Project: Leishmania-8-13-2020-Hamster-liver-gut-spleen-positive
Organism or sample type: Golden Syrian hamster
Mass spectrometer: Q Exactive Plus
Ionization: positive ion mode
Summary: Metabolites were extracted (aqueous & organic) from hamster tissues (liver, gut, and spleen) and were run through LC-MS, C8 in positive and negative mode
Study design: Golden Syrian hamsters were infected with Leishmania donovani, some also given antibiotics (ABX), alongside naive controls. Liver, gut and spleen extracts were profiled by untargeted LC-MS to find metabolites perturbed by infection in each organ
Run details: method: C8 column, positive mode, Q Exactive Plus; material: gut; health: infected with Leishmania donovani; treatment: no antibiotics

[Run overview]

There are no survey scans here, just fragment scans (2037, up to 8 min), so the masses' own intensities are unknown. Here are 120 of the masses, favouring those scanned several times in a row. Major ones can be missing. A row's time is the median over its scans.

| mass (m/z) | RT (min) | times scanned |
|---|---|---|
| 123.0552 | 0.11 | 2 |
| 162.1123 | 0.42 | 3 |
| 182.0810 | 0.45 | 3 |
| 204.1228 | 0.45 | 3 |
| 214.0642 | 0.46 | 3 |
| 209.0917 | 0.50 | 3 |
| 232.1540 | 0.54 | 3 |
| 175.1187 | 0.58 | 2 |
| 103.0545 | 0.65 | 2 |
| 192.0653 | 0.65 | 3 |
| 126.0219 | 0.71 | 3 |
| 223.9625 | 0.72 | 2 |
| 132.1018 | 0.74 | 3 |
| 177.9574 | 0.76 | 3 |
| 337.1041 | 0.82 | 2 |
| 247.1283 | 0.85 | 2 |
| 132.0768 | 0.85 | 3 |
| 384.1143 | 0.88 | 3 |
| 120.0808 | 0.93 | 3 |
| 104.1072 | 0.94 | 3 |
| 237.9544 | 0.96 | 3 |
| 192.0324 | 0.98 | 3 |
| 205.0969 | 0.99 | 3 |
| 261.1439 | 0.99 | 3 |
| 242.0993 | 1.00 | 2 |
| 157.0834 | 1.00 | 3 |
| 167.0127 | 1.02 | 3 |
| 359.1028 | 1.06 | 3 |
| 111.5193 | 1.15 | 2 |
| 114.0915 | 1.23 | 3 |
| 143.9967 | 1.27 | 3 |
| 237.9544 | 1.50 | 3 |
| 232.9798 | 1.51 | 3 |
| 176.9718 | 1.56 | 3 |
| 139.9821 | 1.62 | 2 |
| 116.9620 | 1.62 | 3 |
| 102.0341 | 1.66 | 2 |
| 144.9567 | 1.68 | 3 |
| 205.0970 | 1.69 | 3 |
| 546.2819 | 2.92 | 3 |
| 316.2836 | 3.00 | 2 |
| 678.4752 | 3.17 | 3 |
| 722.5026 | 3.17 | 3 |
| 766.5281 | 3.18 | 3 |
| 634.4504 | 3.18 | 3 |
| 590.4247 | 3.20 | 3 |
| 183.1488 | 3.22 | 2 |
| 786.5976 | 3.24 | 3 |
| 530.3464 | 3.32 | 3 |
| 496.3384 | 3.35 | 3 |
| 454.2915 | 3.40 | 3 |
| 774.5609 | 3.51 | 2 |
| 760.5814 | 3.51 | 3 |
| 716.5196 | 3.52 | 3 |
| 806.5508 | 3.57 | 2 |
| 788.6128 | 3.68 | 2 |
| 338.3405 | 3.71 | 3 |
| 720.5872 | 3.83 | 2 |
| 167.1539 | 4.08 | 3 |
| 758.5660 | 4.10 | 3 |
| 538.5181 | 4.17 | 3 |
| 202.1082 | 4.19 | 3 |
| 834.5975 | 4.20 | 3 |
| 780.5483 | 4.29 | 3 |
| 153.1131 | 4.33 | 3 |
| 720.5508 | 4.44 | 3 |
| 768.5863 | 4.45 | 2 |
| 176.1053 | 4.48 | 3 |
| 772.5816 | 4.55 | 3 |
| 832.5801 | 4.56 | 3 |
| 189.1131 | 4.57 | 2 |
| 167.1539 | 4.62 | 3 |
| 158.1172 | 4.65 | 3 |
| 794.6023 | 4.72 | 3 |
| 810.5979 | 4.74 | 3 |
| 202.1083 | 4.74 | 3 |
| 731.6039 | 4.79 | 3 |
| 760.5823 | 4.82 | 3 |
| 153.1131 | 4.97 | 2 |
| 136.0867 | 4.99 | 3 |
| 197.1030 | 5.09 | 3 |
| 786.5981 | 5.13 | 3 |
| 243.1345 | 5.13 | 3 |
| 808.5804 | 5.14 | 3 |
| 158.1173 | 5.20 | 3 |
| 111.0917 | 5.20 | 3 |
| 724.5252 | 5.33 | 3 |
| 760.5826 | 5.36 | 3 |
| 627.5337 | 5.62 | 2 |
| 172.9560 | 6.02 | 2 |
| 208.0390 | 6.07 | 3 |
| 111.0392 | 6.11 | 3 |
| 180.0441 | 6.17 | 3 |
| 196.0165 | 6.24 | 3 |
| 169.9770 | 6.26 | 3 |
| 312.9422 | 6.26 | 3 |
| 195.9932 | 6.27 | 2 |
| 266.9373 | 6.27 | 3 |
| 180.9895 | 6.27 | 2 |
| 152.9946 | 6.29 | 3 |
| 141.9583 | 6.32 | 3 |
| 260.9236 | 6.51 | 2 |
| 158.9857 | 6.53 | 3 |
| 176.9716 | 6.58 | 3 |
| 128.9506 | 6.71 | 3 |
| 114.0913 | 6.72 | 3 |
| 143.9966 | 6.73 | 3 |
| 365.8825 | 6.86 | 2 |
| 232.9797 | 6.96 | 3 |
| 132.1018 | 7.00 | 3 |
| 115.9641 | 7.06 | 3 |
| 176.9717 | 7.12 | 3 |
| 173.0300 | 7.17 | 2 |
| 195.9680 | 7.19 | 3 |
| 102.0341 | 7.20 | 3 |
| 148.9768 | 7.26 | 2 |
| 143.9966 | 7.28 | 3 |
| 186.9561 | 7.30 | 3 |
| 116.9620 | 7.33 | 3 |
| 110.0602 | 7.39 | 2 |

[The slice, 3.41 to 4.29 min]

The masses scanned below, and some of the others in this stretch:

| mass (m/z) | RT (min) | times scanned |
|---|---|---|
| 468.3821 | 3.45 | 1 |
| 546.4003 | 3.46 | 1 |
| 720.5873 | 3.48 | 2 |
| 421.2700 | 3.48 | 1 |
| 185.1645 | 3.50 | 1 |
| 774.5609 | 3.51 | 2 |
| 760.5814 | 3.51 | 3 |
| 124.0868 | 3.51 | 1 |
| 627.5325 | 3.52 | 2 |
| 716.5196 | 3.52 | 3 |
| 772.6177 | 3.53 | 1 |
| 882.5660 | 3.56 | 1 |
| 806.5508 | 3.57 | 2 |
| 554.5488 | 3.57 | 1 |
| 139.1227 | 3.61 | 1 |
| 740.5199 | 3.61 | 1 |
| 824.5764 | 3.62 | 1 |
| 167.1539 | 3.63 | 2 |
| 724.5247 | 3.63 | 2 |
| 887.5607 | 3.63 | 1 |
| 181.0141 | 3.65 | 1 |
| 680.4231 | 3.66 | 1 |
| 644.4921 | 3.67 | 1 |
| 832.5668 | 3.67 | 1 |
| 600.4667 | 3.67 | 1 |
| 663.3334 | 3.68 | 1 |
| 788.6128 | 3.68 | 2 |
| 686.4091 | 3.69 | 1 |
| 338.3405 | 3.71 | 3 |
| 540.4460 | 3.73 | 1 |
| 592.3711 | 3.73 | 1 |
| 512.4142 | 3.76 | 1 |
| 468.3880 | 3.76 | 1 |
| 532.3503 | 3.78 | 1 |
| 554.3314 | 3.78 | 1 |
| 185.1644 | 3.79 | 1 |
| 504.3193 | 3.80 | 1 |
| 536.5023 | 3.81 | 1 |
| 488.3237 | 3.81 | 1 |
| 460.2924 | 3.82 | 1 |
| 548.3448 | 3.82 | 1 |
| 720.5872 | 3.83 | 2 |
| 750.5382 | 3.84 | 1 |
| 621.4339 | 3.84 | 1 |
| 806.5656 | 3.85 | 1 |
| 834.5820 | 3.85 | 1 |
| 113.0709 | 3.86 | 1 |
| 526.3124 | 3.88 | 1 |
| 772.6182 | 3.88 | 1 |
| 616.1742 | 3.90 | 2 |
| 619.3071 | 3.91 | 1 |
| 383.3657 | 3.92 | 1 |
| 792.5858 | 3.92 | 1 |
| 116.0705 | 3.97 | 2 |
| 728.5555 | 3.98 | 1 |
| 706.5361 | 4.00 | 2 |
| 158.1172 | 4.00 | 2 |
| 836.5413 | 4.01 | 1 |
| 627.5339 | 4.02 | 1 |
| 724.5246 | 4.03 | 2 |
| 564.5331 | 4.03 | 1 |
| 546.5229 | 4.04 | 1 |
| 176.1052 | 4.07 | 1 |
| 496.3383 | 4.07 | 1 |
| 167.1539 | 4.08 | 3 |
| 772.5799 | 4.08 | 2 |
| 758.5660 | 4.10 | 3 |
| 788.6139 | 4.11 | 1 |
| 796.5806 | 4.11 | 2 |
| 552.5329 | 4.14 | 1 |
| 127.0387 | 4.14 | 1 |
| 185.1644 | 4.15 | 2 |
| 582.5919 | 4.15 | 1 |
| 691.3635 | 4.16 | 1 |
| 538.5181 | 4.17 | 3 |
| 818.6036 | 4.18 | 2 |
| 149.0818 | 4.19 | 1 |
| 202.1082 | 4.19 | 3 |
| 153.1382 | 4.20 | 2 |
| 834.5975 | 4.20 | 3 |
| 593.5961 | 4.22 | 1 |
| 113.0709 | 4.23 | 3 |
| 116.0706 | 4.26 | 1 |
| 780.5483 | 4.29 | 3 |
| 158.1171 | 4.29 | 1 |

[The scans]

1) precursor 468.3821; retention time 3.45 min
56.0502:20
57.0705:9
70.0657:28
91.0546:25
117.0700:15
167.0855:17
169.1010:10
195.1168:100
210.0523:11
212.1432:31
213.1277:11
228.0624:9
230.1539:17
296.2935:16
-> Ion formula probably C31H50NO2+.
Fragment ions: 56.0502: C3H6N+; 57.0705: C4H9+; 70.0657: C4H8N+; 91.0546: C7H7+; 117.0700: C9H9+; 167.0855: C13H11+; 169.1010: C13H13+; 195.1168: C15H15+; 212.1432: C15H18N+; 213.1277: C15H17O+; 230.1539: C15H20NO+

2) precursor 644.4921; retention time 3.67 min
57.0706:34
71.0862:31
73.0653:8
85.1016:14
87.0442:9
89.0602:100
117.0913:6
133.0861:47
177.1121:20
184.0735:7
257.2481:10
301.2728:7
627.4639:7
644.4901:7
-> [M+NH4]+ of C32H66O11; a weak lead is CCCCCCCCCCCCOCCOCCOCCOCCOCCOCCOCCOCCOCCOCCO or something close to it. Likely class: Organooxygen compounds.
Ranked candidates for C32H66O11 [M+NH4]+: CCCCCCCCCCCCOCCOCCOCCOCCOCCOCCOCCOCCOCCOCCO 0.32; something else 0.68
Fragment ions: 57.0706: C4H9+; 71.0862: C5H11+; 73.0653: C4H9O+; 85.1016: C6H13+; 87.0442: C4H7O2+; 89.0602: C4H9O2+; 117.0913: C6H13O2+; 133.0861: C6H13O3+; 177.1121: C8H17O4+; 257.2481: C16H33O2+; 644.4901: C32H70NO11+ precursor

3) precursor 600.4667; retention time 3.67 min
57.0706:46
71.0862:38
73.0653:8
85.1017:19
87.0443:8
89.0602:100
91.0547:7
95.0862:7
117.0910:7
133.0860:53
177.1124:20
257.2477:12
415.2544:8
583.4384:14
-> C30H62O10, [M+NH4]+: Polidocanol or an isomer (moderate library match). CCCCCCCCCCCCOCCOCCOCCOCCOCCOCCOCCOCCOCCO Chain, branch and double-bond positions are not determined.
Fragment ions: 57.0706: C4H9+; 71.0862: C5H11+; 73.0653: C4H9O+; 85.1017: C6H13+; 87.0443: C4H7O2+; 89.0602: C4H9O2+; 117.0910: C6H13O2+; 133.0860: C6H13O3+; 177.1124: C8H17O4+; 257.2477: C16H33O2+; 415.2544: C18H39O10+

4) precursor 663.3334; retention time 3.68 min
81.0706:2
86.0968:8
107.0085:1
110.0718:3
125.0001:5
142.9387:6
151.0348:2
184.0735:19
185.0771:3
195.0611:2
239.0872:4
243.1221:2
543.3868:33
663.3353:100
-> By mass alone: 86.0968 C5H12N+, 81.0706 C6H9+.

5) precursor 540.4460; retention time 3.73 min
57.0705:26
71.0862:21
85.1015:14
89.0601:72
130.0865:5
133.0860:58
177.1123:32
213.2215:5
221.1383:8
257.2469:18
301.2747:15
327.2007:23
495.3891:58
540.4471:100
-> [M+NH4]+ of C28H58O8; a weak lead is CCCCCCCCCCCCCCOCCOCCOCCOCCOCCOCCOCCO or something close to it. Likely class: Organooxygen compounds.
Fragment ions: 57.0705: C4H9+; 71.0862: C5H11+; 85.1015: C6H13+; 213.2215: C14H29O+; 257.2469: C16H33O2+; 327.2007: C14H31O8+; 495.3891: C26H55O8+; 540.4471: C28H62NO8+ precursor

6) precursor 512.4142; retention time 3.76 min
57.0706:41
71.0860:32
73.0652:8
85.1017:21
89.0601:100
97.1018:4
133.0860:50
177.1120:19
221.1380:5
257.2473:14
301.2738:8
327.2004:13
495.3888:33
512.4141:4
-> Ion formula C26H58NO8+; adduct and structure open. Likely class: Organooxygen compounds.
Fragment ions: 57.0706: C4H9+; 71.0860: C5H11+; 73.0652: C4H9O+; 85.1017: C6H13+; 89.0601: C4H9O2+; 97.1018: C7H13+; 133.0860: C6H13O3+; 177.1120: C8H17O4+; 221.1380: C10H21O5+; 257.2473: C16H33O2+; 327.2004: C14H31O8+; 495.3888: C26H55O8+; 512.4141: C26H58NO8+ precursor

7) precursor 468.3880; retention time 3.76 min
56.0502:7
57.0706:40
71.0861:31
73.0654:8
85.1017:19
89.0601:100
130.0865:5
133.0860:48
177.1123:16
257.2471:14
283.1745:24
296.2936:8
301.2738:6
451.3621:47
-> [M+NH4]+ of C24H50O7; a weak lead is Hexaethylene glycol monododecyl ether, CCCCCCCCCCCCOCCOCCOCCOCCOCCOCCO or something close to it. Likely class: Organooxygen compounds.
Ranked candidates for C24H50O7 [M+NH4]+: Hexaethylene glycol monododecyl ether, CCCCCCCCCCCCOCCOCCOCCOCCOCCOCCO 0.34; something else 0.66
Fragment ions: 57.0706: C4H9+; 71.0861: C5H11+; 73.0654: C4H9O+; 85.1017: C6H13+; 257.2471: C16H33O2+; 283.1745: C12H27O7+; 451.3621: C24H51O7+

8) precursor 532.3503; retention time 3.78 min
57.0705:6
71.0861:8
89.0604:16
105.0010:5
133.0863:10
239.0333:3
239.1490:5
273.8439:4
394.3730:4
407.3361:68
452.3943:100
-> Losses from the precursor: SO3 to 452.3943. By mass alone: 133.0863 C6H13O3+, 89.0604 C4H9O2+, 71.0861 C5H11+, 57.0705 C4H9+.

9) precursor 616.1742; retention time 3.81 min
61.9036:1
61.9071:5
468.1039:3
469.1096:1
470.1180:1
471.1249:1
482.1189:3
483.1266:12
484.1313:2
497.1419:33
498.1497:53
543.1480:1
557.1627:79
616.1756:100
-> Formula candidates: C40H26NO6+ 0.10.

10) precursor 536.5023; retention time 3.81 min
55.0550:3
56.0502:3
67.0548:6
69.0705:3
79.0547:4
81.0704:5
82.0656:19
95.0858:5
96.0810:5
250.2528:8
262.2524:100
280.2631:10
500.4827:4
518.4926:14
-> Tentatively the lipid Cer 34:2;O2 (C34H65NO3, [M+H]+).
Fragment ions: 67.0548: C5H7+; 81.0704: C6H9+; 82.0656: C5H8N+; 95.0858: C7H11+; 96.0810: C6H10N+; 250.2528: C17H32N+; 262.2524: C18H32N+; 280.2631: C18H34NO+; 518.4926: C34H64NO2+

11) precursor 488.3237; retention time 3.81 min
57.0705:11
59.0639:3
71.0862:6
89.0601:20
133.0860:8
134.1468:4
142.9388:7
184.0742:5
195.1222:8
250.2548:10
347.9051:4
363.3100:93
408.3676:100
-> Losses from the precursor: SO3 to 408.3676. By mass alone: 89.0601 C4H9O2+, 71.0862 C5H11+, 57.0705 C4H9+.

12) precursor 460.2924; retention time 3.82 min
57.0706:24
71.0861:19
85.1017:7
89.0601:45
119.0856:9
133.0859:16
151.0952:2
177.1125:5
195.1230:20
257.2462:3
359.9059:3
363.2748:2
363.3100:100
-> [M+NH4]+ of C20H42O8S; a weak lead is CCCCCCCCCCCCOCCOCCOCCOCCOS(=O)(=O)O or something close to it. Likely class: Organic sulfuric acids and derivatives.
Fragment ions: 57.0706: C4H9+; 71.0861: C5H11+; 85.1017: C6H13+; 89.0601: C4H9O2+; 119.0856: C9H11+; 133.0859: C6H13O3+; 177.1125: C8H17O4+; 195.1230: C8H19O5+; 363.3100: C20H43O5+

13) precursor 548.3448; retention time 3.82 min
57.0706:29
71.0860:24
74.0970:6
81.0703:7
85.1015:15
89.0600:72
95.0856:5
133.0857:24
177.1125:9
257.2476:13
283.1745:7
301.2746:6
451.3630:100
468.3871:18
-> [M+NH4]+ of C24H50O10S; a weak lead is CCCCCCCCCCCCOCCOCCOCCOCCOCCOCCOS(=O)(=O)O or something close to it. Likely class: Organic sulfuric acids and derivatives.
Fragment ions: 57.0706: C4H9+; 71.0860: C5H11+; 81.0703: C6H9+; 85.1015: C6H13+; 89.0600: C4H9O2+; 95.0856: C7H11+; 133.0857: C6H13O3+; 177.1125: C8H17O4+; 257.2476: C16H33O2+; 301.2746: C18H37O3+; 451.3630: C24H51O7+

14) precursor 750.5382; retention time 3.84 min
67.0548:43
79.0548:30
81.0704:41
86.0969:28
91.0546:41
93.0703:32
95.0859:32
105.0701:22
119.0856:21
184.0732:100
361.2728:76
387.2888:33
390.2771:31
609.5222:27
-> Ion formula probably C43H77NO7P+. A better scan would help confirm this.
Fragment ions: 67.0548: C5H7+; 79.0548: C6H7+; 81.0704: C6H9+; 86.0969: C5H12N+; 91.0546: C7H7+; 93.0703: C7H9+; 95.0859: C7H11+; 105.0701: C8H9+; 119.0856: C9H11+; 184.0732: C5H15NO4P+; 361.2728: C23H37O3+; 387.2888: C25H39O3+; 390.2771: C20H41NO4P+

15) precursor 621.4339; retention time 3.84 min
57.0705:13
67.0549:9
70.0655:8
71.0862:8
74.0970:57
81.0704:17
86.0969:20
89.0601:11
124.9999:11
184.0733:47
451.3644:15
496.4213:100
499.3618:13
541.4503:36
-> By mass alone: 89.0601 C4H9O2+, 86.0969 C5H12N+, 81.0704 C6H9+, 74.0970 C4H12N+, 71.0862 C5H11+, 70.0655 C4H8N+, 67.0549 C5H7+, 57.0705 C4H9+.

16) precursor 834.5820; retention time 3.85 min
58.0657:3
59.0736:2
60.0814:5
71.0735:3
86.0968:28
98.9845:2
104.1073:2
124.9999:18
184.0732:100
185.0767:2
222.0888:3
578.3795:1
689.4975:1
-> Tentatively the lipid PC 36:2;O3 (C44H84NO11P, [M+H]+).
Fragment ions: 60.0814: C3H10N+; 86.0968: C5H12N+; 124.9999: C2H6O4P+; 184.0732: C5H15NO4P+

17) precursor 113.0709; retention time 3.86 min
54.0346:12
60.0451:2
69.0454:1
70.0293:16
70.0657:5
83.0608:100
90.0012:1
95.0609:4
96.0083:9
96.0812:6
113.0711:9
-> Likely formula C5H8N2O ([M+H]+, ion C5H9N2O+).
Fragment ions: 54.0346: C3H4N+; 70.0293: C3H4NO+; 70.0657: C4H8N+; 83.0608: C4H7N2+; 95.0609: C5H7N2+; 113.0711: C5H9N2O+ precursor

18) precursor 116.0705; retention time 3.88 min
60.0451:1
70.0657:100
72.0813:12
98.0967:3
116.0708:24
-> Likely Proline, O=C(O)C1CCCN1 (C5H9NO2, [M+H]+). Likely class: Carboxylic acids and derivatives.
Ranked candidates for C5H9NO2 [M+H]+: Proline, O=C(O)C1CCCN1 0.80; something else 0.20
Fragment ions: 70.0657: C4H8N+ pyrrolinium (proline/pyrrolidine immonium); 72.0813: C4H10N+; 116.0708: C5H10NO2+ precursor

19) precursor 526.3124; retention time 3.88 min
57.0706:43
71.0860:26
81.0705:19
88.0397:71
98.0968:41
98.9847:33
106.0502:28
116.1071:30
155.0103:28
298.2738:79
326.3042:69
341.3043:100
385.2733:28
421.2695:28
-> Tentatively the lipid LPS 18:0 (C24H48NO9P, [M+H]+).
Fragment ions: 57.0706: C4H9+; 71.0860: C5H11+; 81.0705: C6H9+; 88.0397: C3H6NO2+; 98.0968: C6H12N+; 98.9847: H4O4P+; 106.0502: C3H8NO3+; 116.1071: C6H14NO+; 155.0103: C3H8O5P+; 298.2738: C18H36NO2+; 341.3043: C21H41O3+; 385.2733: C18H42O6P+

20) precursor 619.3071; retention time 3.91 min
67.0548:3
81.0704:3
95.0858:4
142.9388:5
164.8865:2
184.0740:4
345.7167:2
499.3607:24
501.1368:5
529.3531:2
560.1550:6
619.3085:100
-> By mass alone: 95.0858 C7H11+, 81.0704 C6H9+, 67.0548 C5H7+.

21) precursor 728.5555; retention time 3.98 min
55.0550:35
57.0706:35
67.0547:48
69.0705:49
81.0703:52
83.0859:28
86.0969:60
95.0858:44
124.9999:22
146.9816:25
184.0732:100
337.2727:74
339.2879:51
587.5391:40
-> Ion formula probably C41H79NO7P+. A better scan would help confirm this.
Fragment ions: 55.0550: C4H7+; 57.0706: C4H9+; 67.0547: C5H7+; 69.0705: C5H9+; 81.0703: C6H9+; 83.0859: C6H11+; 86.0969: C5H12N+; 95.0858: C7H11+; 124.9999: C2H6O4P+; 184.0732: C5H15NO4P+; 587.5391: C39H71O3+

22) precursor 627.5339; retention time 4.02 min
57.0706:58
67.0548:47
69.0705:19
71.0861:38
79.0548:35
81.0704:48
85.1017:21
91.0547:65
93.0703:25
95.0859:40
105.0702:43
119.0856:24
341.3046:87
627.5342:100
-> Ion formula probably C41H71O4+.
Fragment ions: 57.0706: C4H9+; 67.0548: C5H7+; 69.0705: C5H9+; 71.0861: C5H11+; 79.0548: C6H7+; 81.0704: C6H9+; 85.1017: C6H13+; 91.0547: C7H7+; 93.0703: C7H9+; 95.0859: C7H11+; 105.0702: C8H9+; 119.0856: C9H11+; 341.3046: C21H41O3+; 627.5342: C41H71O4+ precursor

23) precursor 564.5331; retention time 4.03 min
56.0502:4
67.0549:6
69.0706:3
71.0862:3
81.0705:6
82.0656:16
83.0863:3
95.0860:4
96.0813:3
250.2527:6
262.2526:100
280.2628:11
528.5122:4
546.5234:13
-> Tentatively the lipid Cer 36:2;O2 (C36H69NO3, [M+H]+).
Fragment ions: 67.0549: C5H7+; 81.0705: C6H9+; 82.0656: C5H8N+; 250.2527: C17H32N+; 262.2526: C18H32N+; 280.2628: C18H34NO+; 546.5234: C36H68NO2+

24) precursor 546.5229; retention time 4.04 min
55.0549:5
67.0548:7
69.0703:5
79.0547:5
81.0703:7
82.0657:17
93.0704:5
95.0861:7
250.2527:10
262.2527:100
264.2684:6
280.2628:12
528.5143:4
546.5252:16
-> Appears at about the same time as scan 23, and the two masses fit one molecule, C36H69NO3, as [M+H]+ there and [M+H-H2O]+ here. Tentatively the lipid Cer 36:2;O2 (C36H69NO3, [M+H-H2O]+).
Fragment ions: 55.0549: C4H7+; 67.0548: C5H7+; 69.0703: C5H9+; 79.0547: C6H7+; 81.0703: C6H9+; 82.0657: C5H8N+; 93.0704: C7H9+; 95.0861: C7H11+; 250.2527: C17H32N+; 262.2527: C18H32N+; 264.2684: C18H34N+; 280.2628: C18H34NO+; 528.5143: C36H66NO+; 546.5252: C36H68NO2+ precursor

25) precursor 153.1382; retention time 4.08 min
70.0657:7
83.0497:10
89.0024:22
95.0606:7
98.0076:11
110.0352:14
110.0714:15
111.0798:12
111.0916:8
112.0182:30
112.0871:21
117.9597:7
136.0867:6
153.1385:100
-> Ion formula probably C9H17N2+. Another ion of the same compound would help confirm this.

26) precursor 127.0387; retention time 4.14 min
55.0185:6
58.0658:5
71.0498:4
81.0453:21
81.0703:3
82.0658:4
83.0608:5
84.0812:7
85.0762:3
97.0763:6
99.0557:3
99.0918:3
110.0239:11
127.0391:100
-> By mass alone: 81.0453 C4H5N2+, 71.0498 C4H7O+, 55.0185 C3H3O+.

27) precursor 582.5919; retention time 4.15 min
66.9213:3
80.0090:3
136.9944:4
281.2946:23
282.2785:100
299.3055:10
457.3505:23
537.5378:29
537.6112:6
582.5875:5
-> [M+NH4]+ of C36H72N2O2; a weak lead is N-[2-(hexadecanoylamino)ethyl]octadecanamide, CCCCCCCCCCCCCCCCCC(=O)NCCNC(=O)CCCCCCCCCCCCCCC or something close to it.
Fragment ions: 281.2946: C18H37N2+; 282.2785: C18H36NO+; 299.3055: C18H39N2O+; 537.5378: C34H69N2O2+

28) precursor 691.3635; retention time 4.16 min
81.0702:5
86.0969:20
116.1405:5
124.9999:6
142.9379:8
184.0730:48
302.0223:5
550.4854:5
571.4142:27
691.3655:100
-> By mass alone: 86.0969 C5H12N+, 81.0702 C6H9+.

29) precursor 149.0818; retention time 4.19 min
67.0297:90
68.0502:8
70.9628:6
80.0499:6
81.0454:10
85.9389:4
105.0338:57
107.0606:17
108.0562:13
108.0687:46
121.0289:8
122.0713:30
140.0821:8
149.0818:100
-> Likely formula C7H8N4 ([M+H]+, ion C7H9N4+).
Ranked candidates for C7H8N4 [M+H]+: (4,6-Dimethylpyrimidin-2-yl)cyanamide, Cc1cc(C)nc(NC#N)n1 0.17; (2,6-dimethylpyrimidin-4-yl)cyanamide, Cc1cc(NC#N)nc(C)n1 0.10; 5,7-dimethyl-[1,2,4]triazolo[1,5-a]pyrimidine, Cc1cc(C)n2ncnc2n1 0.06; something else 0.67
Fragment ions: 67.0297: C3H3N2+; 68.0502: C4H6N+; 80.0499: C5H6N+; 81.0454: C4H5N2+; 107.0606: C6H7N2+; 108.0562: C5H6N3+; 108.0687: C6H8N2+•; 122.0713: C6H8N3+; 149.0818: C7H9N4+ precursor

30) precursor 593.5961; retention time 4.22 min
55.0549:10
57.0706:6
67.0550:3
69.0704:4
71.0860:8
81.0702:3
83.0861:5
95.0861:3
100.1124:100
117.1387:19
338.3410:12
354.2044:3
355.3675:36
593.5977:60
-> [M+H]+ of C38H76N2O2; a weak lead is N-[6-(hexadecanoylamino)hexyl]hexadecanamide, CCCCCCCCCCCCCCCC(=O)NCCCCCCNC(=O)CCCCCCCCCCCCCCC or something close to it. Likely class: Fatty Acyls.
Fragment ions: 55.0549: C4H7+; 57.0706: C4H9+; 71.0860: C5H11+; 83.0861: C6H11+; 100.1124: C6H14N+; 117.1387: C6H17N2+; 338.3410: C22H44NO+; 355.3675: C22H47N2O+; 593.5977: C38H77N2O2+ precursor

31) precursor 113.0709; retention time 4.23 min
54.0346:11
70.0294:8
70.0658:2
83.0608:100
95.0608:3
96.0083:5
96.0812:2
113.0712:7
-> Likely formula C5H8N2O ([M+H]+, ion C5H9N2O+).
Fragment ions: 54.0346: C3H4N+; 70.0294: C3H4NO+; 83.0608: C4H7N2+; 113.0712: C5H9N2O+ precursor

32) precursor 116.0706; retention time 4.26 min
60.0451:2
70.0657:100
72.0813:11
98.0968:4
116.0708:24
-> Likely Proline, O=C(O)C1CCCN1 (C5H9NO2, [M+H]+). Likely class: Carboxylic acids and derivatives.
Ranked candidates for C5H9NO2 [M+H]+: Proline, O=C(O)C1CCCN1 0.80; something else 0.20
Fragment ions: 70.0657: C4H8N+ pyrrolinium (proline/pyrrolidine immonium); 72.0813: C4H10N+; 116.0708: C5H10NO2+ precursor

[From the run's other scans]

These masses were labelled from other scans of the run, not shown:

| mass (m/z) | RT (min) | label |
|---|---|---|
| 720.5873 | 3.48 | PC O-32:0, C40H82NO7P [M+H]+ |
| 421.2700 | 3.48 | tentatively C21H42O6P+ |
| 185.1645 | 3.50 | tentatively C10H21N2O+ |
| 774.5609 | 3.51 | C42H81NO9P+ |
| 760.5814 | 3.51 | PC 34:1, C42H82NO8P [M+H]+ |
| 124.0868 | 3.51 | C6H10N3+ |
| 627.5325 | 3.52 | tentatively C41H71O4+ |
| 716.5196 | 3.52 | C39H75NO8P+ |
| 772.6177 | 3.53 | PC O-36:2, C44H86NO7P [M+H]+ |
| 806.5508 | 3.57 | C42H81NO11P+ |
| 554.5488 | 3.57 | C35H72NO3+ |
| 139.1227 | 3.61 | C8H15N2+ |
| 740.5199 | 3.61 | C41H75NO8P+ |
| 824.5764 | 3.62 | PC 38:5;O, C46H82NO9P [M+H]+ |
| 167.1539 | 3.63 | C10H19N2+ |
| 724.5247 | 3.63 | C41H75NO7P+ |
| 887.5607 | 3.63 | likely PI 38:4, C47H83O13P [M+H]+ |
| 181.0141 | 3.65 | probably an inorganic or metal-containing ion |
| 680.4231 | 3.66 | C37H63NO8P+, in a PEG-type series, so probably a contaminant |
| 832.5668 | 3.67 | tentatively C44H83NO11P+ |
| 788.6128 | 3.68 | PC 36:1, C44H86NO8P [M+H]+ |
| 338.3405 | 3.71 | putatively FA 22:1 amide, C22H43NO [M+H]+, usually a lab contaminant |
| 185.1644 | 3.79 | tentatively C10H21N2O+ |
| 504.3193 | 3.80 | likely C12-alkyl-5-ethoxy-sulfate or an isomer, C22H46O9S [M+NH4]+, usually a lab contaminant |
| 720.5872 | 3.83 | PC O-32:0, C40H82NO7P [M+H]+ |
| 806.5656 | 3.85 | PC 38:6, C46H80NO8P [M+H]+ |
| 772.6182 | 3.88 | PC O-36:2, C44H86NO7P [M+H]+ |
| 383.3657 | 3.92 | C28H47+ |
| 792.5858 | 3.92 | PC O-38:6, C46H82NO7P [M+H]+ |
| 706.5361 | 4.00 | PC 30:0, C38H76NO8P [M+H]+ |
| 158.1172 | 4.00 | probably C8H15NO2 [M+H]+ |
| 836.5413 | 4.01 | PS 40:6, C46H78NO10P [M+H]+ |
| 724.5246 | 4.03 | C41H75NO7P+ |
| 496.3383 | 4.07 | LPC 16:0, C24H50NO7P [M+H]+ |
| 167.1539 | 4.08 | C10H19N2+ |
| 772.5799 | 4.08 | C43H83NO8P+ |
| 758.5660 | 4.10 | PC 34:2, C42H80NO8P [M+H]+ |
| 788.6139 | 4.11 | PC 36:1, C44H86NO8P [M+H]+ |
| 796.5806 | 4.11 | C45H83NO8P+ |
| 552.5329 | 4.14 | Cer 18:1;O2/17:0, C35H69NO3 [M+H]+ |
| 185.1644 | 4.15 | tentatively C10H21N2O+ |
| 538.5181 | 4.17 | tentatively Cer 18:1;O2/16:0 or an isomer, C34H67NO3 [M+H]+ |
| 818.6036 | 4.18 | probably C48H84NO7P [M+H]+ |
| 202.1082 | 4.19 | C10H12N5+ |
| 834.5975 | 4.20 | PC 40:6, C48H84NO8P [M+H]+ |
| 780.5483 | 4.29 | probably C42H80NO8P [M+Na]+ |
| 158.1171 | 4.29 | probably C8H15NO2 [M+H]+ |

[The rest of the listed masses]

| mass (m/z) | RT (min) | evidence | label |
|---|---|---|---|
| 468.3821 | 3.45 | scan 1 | tentatively C31H50NO2+ |
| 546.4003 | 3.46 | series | probably a PEG-type polymer or detergent, in a series with steps of C2H4O |
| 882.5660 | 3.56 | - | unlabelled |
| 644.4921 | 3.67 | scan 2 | tentatively CCCCCCCCCCCCOCCOCCOCCOCCOCCOCCOCCOCCOCCOCCO or an isomer, C32H66O11 [M+NH4]+, usually a lab contaminant |
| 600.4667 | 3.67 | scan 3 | tentatively Polidocanol or an isomer, C30H62O10 [M+NH4]+, usually a lab contaminant |
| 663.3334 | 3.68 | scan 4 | unlabelled |
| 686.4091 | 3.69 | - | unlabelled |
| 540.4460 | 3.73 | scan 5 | tentatively CCCCCCCCCCCCCCOCCOCCOCCOCCOCCOCCOCCO or an isomer, C28H58O8 [M+NH4]+, usually a lab contaminant |
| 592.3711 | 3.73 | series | probably a PEG-type polymer or detergent, in a series with steps of C2H4O |
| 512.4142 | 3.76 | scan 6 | C26H58NO8+ |
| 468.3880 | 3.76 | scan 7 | tentatively Hexaethylene glycol monododecyl ether or an isomer, C24H50O7 [M+NH4]+, usually a lab contaminant |
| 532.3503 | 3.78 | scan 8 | unlabelled |
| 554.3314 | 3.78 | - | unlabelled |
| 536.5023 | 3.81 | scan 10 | tentatively Cer 34:2;O2, C34H65NO3 [M+H]+ |
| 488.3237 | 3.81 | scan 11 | unlabelled |
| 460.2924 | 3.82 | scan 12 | tentatively CCCCCCCCCCCCOCCOCCOCCOCCOS(=O)(=O)O or an isomer, C20H42O8S [M+NH4]+, usually a lab contaminant |
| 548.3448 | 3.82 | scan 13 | tentatively CCCCCCCCCCCCOCCOCCOCCOCCOCCOCCOS(=O)(=O)O or an isomer, C24H50O10S [M+NH4]+, usually a lab contaminant |
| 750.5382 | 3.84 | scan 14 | tentatively C43H77NO7P+ |
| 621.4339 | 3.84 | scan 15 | unlabelled |
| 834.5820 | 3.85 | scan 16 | tentatively PC 36:2;O3, C44H84NO11P [M+H]+ |
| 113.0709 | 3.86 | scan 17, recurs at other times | probably C5H8N2O [M+H]+ (perhaps background, or a peak's tail) |
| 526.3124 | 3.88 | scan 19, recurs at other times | tentatively LPS 18:0, C24H48NO9P [M+H]+ (perhaps background, or a peak's tail) |
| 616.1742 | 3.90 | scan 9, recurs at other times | unlabelled (perhaps background, or a peak's tail) |
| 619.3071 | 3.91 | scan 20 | unlabelled |
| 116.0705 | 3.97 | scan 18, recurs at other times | likely Proline, C5H9NO2 [M+H]+ (perhaps background, or a peak's tail) |
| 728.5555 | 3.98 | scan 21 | tentatively C41H79NO7P+ |
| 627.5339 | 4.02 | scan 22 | tentatively C41H71O4+ |
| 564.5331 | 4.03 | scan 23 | tentatively Cer 36:2;O2, C36H69NO3 [M+H]+ |
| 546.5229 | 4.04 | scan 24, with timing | probably [M+H-H2O]+ of the molecule that gives 564.5331 (tentatively Cer 36:2;O2) |
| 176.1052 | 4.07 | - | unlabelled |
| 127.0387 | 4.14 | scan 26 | unlabelled |
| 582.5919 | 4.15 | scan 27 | tentatively N-[2-(hexadecanoylamino)ethyl]octadecanamide or an isomer, C36H72N2O2 [M+NH4]+, usually a lab contaminant |
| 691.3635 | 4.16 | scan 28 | unlabelled |
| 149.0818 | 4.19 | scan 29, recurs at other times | probably C7H8N4 [M+H]+ (perhaps background, or a peak's tail) |
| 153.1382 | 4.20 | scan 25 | tentatively C9H17N2+ |
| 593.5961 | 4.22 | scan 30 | tentatively N-[6-(hexadecanoylamino)hexyl]hexadecanamide or an isomer, C38H76N2O2 [M+H]+, usually a lab contaminant |
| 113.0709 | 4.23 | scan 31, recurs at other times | probably C5H8N2O [M+H]+ (perhaps background, or a peak's tail) |
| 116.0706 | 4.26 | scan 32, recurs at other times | likely Proline, C5H9NO2 [M+H]+ (perhaps background, or a peak's tail) |

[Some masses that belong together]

- At 4.03 min, 2 masses probably come from one molecule, tentatively Cer 36:2;O2 (C36H69NO3): 564.5331 [M+H]+ and 546.5229 [M+H-H2O]+.